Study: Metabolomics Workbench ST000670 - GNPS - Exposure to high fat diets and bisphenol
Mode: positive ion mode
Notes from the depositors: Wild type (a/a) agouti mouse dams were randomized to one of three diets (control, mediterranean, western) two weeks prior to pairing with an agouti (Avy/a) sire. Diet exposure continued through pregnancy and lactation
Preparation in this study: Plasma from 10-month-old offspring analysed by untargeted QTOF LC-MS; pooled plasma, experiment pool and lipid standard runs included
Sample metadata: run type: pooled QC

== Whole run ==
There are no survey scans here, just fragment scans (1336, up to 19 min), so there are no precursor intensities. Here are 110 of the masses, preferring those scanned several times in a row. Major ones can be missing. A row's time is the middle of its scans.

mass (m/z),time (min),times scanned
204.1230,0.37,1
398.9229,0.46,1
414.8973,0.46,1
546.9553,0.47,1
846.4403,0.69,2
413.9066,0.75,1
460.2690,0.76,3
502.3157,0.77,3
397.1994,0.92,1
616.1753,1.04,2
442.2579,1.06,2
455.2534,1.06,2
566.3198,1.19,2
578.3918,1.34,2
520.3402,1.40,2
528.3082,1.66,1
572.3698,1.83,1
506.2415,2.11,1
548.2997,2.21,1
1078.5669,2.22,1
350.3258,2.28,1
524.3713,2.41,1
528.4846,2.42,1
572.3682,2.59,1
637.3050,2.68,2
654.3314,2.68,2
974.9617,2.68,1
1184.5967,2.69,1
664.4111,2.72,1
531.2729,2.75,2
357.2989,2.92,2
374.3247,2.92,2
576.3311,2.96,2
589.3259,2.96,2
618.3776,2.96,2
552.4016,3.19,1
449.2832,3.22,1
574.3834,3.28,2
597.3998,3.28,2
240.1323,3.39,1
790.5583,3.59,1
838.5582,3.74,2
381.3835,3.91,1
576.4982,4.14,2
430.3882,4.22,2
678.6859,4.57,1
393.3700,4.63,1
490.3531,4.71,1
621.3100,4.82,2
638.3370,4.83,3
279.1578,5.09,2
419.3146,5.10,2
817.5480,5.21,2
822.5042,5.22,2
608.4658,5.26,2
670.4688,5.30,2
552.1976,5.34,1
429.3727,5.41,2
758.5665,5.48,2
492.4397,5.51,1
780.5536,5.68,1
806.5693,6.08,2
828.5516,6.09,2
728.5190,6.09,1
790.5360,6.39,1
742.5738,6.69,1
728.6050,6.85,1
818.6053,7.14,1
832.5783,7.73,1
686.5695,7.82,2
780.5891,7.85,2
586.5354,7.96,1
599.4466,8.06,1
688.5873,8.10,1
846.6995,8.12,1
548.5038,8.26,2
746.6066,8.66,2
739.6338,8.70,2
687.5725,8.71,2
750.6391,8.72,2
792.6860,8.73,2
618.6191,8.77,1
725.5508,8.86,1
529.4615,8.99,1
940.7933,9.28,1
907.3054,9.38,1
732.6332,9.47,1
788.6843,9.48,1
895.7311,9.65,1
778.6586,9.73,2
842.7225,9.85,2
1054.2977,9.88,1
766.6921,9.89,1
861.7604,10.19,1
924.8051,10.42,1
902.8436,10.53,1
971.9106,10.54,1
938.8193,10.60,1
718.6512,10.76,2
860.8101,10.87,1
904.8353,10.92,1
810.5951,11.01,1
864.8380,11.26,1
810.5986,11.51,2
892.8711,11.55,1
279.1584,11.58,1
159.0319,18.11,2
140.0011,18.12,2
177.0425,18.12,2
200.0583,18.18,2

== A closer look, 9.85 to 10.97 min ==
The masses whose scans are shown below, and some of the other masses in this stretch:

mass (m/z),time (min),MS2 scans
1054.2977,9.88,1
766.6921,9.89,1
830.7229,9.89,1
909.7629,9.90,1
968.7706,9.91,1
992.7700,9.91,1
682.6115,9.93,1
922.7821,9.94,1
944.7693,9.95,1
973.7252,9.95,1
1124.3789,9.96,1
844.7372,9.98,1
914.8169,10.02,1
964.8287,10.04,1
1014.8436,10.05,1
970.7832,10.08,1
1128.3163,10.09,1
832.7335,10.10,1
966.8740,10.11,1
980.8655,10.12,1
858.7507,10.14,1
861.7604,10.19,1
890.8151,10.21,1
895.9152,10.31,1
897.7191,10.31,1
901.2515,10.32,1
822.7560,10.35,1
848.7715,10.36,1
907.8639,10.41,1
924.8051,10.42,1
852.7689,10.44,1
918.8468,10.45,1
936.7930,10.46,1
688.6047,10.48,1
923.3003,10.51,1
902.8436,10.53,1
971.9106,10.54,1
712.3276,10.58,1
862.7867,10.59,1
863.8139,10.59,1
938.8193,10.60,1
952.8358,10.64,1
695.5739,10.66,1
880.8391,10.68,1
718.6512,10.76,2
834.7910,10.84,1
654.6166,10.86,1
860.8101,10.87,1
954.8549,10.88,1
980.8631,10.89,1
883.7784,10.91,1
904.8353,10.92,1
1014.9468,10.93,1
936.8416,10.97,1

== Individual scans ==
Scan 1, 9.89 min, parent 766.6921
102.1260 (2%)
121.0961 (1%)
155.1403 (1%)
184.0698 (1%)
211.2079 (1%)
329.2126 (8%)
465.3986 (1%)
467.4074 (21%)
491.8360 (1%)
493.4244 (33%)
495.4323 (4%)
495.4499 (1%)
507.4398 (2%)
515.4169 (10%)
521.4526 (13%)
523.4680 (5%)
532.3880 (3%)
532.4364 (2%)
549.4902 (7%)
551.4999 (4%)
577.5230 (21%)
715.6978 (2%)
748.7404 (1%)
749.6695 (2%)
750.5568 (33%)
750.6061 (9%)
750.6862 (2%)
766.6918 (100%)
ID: The ion is C47H92NO6+. Confidence 1.00. Class: Glycerolipids.
Annotated peaks: 766.6918 precursor | 749.6695 C47H89O6+ (loss of NH3) | 551.4999 C35H67O4+ | 549.4902 C35H65O4+ | 523.4680 C33H63O4+ | 521.4526 C33H61O4+ | 507.4398 C32H59O4+ | 493.4244 C31H57O4+ | 467.4074 C29H55O4+ | 329.2126 C21H29O3+

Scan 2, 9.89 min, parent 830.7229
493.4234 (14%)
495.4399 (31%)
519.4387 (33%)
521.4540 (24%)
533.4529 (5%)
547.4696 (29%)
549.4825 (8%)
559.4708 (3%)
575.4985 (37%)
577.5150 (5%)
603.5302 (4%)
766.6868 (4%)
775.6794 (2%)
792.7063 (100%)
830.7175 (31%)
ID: The ion is C52H96NO6+. Confidence 0.97. Class: Glycerolipids.
Annotated peaks: 830.7175 precursor | 792.7063 C49H94NO6+ (loss of C3H2) | 603.5302 C39H71O4+ | 577.5150 C37H69O4+ | 575.4985 C37H67O4+ | 547.4696 C35H63O4+ | 533.4529 C34H61O4+ | 521.4540 C33H61O4+ | 519.4387 C33H59O4+ | 495.4399 C31H59O4+ | 493.4234 C31H57O4+

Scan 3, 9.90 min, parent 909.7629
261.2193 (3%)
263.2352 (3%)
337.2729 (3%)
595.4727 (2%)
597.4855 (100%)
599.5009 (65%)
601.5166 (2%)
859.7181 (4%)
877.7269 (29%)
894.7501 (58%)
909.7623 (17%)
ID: The ion is C57H101N2O6+. This ion alone may not settle the call. Confidence 0.94.

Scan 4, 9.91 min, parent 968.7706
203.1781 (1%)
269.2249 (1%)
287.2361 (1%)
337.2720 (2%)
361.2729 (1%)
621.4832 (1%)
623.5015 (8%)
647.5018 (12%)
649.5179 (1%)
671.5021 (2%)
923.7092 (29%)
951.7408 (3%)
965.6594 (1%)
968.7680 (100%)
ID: triacylglycerol; TG 60:12; C63H98O6; [M+NH4]+.
Annotated peaks: 968.7680 precursor | 951.7408 C63H99O6+ (loss of NH3) | 923.7092 C61H95O6+ (loss of C2H7N) | 671.5021 C45H67O4+ | 647.5018 C43H67O4+ | 623.5015 C41H67O4+ | 337.2720 C21H37O3+

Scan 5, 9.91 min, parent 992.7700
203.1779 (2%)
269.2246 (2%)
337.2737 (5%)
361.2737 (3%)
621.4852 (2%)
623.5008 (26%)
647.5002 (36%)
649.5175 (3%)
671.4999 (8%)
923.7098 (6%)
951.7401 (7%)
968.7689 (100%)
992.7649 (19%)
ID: The ion is C65H102NO6+.

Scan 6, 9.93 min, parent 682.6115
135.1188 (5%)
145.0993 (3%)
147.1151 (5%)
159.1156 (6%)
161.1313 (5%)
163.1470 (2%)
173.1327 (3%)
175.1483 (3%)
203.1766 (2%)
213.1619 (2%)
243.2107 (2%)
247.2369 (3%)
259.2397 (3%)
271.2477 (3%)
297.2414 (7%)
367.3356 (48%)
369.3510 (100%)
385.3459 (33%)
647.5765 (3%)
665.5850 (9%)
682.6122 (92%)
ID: [M+NH4]+ of CE 18:2;O, C45H76O3. Confidence 0.91.
Annotated peaks: 682.6122 precursor | 665.5850 C45H77O3+ (loss of NH3) | 385.3459 C27H45O+ | 369.3510 C27H45+ | 367.3356 C27H43+ | 297.2414 C18H33O3+ | 161.1313 C12H17+ | 159.1156 C12H15+

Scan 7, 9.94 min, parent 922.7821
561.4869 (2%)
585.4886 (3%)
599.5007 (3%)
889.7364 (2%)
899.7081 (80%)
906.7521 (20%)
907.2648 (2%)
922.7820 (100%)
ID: Ion formula probably C59H104NO6+.

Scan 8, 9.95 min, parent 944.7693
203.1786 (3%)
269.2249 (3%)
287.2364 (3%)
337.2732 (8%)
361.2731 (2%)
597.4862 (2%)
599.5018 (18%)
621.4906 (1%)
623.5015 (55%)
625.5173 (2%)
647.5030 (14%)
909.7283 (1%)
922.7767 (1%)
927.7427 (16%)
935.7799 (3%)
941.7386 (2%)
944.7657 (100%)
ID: triacylglycerol; TG 58:10; C61H98O6; [M+NH4]+. Only the total of carbons and double bonds is known.
Annotated peaks: 944.7657 precursor | 927.7427 C61H99O6+ (loss of NH3) | 647.5030 C43H67O4+ | 625.5173 C41H69O4+ | 623.5015 C41H67O4+ | 599.5018 C39H67O4+ | 337.2732 C21H37O3+ | 287.2364 C20H31O+ | 269.2249 C20H29+ | 203.1786 C15H23+

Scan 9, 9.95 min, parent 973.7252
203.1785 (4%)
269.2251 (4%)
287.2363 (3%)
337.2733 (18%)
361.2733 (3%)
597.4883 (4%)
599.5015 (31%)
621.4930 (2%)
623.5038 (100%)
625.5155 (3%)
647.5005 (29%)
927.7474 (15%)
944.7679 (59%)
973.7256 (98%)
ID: Comes out with scan 4, and the two masses fit one molecule, C63H98O6, as [M+NH4]+ there and [M+Na]+ here. So this ion is probably C63H98NaO6+.
Annotated peaks: 973.7256 precursor | 203.1785 C15H23+

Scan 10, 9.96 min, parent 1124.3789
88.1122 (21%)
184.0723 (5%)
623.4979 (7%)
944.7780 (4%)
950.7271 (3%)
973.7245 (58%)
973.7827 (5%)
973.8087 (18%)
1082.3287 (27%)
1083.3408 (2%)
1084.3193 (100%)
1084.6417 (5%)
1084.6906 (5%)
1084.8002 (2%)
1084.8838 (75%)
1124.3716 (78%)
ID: Precursor loses C3H6 to 1082.3287. By mass alone: 88.1122 C5H14N+. Formula: undetermined. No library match.

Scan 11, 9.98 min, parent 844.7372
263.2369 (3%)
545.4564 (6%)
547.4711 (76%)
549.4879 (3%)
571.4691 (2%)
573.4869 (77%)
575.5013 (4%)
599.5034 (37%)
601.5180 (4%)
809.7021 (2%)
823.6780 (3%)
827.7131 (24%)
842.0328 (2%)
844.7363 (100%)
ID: triacylglycerol; TG 50:4; C53H94O6; [M+NH4]+. Sum composition; the individual chains are not resolved.
Annotated peaks: 844.7363 precursor | 827.7131 C53H95O6+ (loss of NH3) | 601.5180 C39H69O4+ | 599.5034 C39H67O4+ | 575.5013 C37H67O4+ | 573.4869 C37H65O4+ | 547.4711 C35H63O4+ | 545.4564 C35H61O4+

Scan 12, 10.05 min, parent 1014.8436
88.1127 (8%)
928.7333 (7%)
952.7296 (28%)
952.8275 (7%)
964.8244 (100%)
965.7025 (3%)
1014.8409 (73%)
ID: Ion formula probably C66H112NO6+. A better scan would help confirm this.

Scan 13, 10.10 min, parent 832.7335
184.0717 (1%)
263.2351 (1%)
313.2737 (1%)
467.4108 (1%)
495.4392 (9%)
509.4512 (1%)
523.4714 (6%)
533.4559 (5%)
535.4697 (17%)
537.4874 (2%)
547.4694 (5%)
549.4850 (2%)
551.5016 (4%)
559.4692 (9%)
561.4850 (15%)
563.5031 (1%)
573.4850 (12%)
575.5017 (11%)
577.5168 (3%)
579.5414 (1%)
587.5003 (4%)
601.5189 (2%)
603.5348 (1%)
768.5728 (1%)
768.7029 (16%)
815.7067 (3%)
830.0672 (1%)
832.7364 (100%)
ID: Ion formula probably C52H98NO6+. Confidence 0.83. Class: Glycerolipids.
Annotated peaks: 832.7364 precursor | 815.7067 C52H95O6+ (loss of NH3) | 768.7029 C47H94NO6+ (loss of C5H4) | 603.5348 C39H71O4+ | 601.5189 C39H69O4+ | 587.5003 C38H67O4+ | 577.5168 C37H69O4+ | 575.5017 C37H67O4+ | 573.4850 C37H65O4+ | 563.5031 C36H67O4+ | 561.4850 C36H65O4+ | 559.4692 C36H63O4+ | 551.5016 C35H67O4+ | 549.4850 C35H65O4+ | 547.4694 C35H63O4+ | 537.4874 C34H65O4+ | 535.4697 C34H63O4+ | 533.4559 C34H61O4+ | 523.4714 C33H63O4+ | 495.4392 C31H59O4+ | 467.4108 C29H55O4+ | 313.2737 C19H37O3+ | 263.2351 C18H31O+

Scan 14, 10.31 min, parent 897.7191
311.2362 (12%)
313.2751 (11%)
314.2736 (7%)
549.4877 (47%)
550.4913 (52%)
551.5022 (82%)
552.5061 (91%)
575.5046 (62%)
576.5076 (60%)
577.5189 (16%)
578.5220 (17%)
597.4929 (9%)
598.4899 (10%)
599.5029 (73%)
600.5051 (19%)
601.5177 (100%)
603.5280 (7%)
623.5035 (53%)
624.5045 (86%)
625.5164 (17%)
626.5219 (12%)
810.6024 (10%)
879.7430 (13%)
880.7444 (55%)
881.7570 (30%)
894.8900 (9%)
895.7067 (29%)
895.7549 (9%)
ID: Ion formula probably C56H97O8+. Confidence 0.55.
Annotated peaks: 626.5219 C41H70O4+• | 625.5164 C41H69O4+ | 623.5035 C41H67O4+ | 601.5177 C39H69O4+ | 599.5029 C39H67O4+ | 577.5189 C37H69O4+ | 576.5076 C37H68O4+• | 575.5046 C37H67O4+ | 551.5022 C35H67O4+ | 549.4877 C35H65O4+ | 313.2751 C19H37O3+ | 311.2362 C22H31O+

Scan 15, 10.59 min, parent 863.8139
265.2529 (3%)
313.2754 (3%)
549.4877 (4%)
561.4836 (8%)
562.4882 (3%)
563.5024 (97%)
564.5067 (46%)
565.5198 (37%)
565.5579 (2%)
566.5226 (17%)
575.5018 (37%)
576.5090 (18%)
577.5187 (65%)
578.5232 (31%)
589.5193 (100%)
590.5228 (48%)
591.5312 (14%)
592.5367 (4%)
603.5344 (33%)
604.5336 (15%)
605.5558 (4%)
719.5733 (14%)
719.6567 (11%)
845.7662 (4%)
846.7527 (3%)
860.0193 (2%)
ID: Formula: undetermined. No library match. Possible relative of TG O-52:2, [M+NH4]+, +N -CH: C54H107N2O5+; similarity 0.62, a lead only.

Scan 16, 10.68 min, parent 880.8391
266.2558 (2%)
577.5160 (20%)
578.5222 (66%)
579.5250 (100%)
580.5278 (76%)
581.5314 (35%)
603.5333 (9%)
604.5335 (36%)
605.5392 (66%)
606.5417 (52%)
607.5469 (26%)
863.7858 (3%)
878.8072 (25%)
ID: Formula: undetermined. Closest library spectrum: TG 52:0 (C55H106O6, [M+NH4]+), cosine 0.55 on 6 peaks; too weak to name it.

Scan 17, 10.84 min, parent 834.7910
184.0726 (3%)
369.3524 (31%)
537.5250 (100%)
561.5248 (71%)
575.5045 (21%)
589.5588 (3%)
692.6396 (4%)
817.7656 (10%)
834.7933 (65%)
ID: Ion C53H104NO5+, likely [M+NH4]+ of C53H100O5; structure open. Confidence 0.92. Class: Glycerolipids.
Annotated peaks: 834.7933 precursor | 817.7656 C53H101O5+ (loss of NH3) | 561.5248 C37H69O3+ | 537.5250 C35H69O3+ | 369.3524 C27H45+

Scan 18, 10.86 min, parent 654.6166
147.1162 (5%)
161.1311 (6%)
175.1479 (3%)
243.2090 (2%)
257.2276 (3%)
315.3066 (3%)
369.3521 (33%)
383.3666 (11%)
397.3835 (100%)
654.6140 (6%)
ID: Ion C44H80NO2+, likely [M+NH4]+ of C44H76O2; structure open. Confidence 0.99. Class: Steroids and steroid derivatives.
Annotated peaks: 654.6140 precursor | 397.3835 C29H49+ | 383.3666 C28H47+ | 369.3521 C27H45+ | 161.1311 C12H17+ | 147.1162 C11H15+
Possible structures for C44H76O2 [M+NH4]+ (probability): CCCCCC=CCCCCCCCC(=O)OC1CCC2(C)C(=CCC3C2CCC2(C)C(C(C)CCC(CC)C(C)C)CCC32)C1 0.45 | none of these 0.55

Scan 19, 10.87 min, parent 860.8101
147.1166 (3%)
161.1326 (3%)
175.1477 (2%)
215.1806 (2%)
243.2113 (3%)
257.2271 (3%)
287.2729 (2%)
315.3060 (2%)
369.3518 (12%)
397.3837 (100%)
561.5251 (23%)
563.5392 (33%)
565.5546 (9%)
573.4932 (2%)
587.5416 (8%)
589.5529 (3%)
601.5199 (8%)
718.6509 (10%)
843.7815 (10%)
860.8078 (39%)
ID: Ion formula probably C55H106NO5+.
Annotated peaks: 860.8078 precursor | 843.7815 C55H103O5+ (loss of NH3) | 718.6509 C46H86O5+• | 587.5416 C39H71O3+ | 565.5546 C37H73O3+ | 563.5392 C37H71O3+ | 561.5251 C37H69O3+ | 397.3837 C29H49+ | 369.3518 C27H45+

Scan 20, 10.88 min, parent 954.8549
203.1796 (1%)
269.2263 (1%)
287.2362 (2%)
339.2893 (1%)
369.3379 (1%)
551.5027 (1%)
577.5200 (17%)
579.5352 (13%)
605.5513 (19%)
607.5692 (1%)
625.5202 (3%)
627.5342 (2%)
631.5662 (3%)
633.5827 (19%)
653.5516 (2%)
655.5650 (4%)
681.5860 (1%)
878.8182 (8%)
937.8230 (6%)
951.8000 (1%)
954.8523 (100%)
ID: The ion is C61H112NO6+. Confidence 1.00. Class: Glycerolipids.
Annotated peaks: 954.8523 precursor | 937.8230 C61H109O6+ (loss of NH3) | 878.8182 C55H108NO6+ (loss of C6H4) | 681.5860 C45H77O4+ | 655.5650 C43H75O4+ | 653.5516 C43H73O4+ | 633.5827 C41H77O4+ | 631.5662 C41H75O4+ | 627.5342 C41H71O4+ | 625.5202 C41H69O4+ | 605.5513 C39H73O4+ | 579.5352 C37H71O4+ | 577.5200 C37H69O4+ | 339.2893 C21H39O3+ | 287.2362 C20H31O+ | 269.2263 C20H29+ | 203.1796 C15H23+

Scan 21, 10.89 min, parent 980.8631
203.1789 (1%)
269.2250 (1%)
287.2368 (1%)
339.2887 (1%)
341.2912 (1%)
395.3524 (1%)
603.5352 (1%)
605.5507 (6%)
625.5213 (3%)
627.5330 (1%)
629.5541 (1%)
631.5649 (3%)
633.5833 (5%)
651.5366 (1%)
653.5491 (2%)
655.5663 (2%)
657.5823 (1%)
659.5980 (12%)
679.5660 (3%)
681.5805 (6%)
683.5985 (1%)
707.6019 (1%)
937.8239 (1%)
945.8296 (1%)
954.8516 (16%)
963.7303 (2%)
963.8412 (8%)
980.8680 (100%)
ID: The ion is C63H114NO6+. Confidence 0.99.
Annotated peaks: 980.8680 precursor | 963.8412 C63H111O6+ (loss of NH3) | 954.8516 C61H112NO6+ (loss of C2H2) | 937.8239 C61H109O6+ (loss of C2H5N) | 683.5985 C45H79O4+ | 681.5805 C45H77O4+ | 679.5660 C45H75O4+ | 659.5980 C43H79O4+ | 657.5823 C43H77O4+ | 655.5663 C43H75O4+ | 653.5491 C43H73O4+ | 651.5366 C43H71O4+ | 633.5833 C41H77O4+ | 631.5649 C41H75O4+ | 625.5213 C41H69O4+ | 605.5507 C39H73O4+ | 603.5352 C39H71O4+ | 339.2887 C21H39O3+ | 287.2368 C20H31O+

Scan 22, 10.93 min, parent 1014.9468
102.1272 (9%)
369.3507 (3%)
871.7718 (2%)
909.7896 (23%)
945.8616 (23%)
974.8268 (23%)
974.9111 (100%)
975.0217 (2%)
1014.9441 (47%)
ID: Ion formula probably C65H124NO6+. Confidence 0.72.
Annotated peaks: 1014.9441 precursor | 974.9111 C62H120NO6+ (loss of C3H4)

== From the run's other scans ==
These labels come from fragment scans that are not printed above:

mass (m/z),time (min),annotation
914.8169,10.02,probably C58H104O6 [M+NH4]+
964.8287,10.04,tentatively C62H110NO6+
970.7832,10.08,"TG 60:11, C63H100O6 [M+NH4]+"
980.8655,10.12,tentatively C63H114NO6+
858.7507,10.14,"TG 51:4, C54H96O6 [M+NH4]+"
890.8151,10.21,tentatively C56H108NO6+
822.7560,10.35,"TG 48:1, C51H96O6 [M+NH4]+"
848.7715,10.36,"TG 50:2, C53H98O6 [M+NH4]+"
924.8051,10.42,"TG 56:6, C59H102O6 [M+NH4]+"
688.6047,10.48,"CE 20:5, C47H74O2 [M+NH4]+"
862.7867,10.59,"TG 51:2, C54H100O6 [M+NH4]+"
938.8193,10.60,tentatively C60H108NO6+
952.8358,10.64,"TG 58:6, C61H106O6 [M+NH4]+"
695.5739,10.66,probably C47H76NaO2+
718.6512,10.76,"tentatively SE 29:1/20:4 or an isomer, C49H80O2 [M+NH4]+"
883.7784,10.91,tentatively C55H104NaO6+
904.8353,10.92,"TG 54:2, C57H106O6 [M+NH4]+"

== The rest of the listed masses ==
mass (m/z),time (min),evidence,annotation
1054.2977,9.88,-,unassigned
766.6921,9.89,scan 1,C47H92NO6+
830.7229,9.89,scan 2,C52H96NO6+
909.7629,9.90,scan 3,probably C57H101N2O6+
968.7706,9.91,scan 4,"TG 60:12, C63H98O6 [M+NH4]+"
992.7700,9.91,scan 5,probably C65H102NO6+
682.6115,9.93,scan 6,"CE 18:2;O, C45H76O3 [M+NH4]+"
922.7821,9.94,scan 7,tentatively C59H104NO6+
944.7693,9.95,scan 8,"TG 58:10, C61H98O6 [M+NH4]+"
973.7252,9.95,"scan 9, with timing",probably [M+Na]+ of the molecule that gives 968.7706 (TG 60:12)
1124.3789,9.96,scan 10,unassigned
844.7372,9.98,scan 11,"TG 50:4, C53H94O6 [M+NH4]+"
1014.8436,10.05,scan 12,tentatively C66H112NO6+
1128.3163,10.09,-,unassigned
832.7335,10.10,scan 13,tentatively C52H98NO6+
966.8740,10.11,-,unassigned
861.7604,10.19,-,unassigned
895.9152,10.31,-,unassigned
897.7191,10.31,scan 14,tentatively C56H97O8+
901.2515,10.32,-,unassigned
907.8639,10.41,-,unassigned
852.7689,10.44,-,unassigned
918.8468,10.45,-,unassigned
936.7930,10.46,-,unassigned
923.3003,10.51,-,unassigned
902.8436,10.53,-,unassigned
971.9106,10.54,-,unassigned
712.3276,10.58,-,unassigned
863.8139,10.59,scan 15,unassigned
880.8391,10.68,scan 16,unassigned
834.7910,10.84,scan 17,probably C53H100O5 [M+NH4]+
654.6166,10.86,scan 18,probably C44H76O2 [M+NH4]+
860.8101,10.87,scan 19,tentatively C55H106NO5+
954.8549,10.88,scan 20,C61H112NO6+
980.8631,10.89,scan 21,C63H114NO6+
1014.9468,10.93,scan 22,tentatively C65H124NO6+
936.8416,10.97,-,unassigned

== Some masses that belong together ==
- At 9.91 min, 2 masses probably come from one molecule, TG 60:12 (C63H98O6): 968.7706 [M+NH4]+ and 973.7252 [M+Na]+.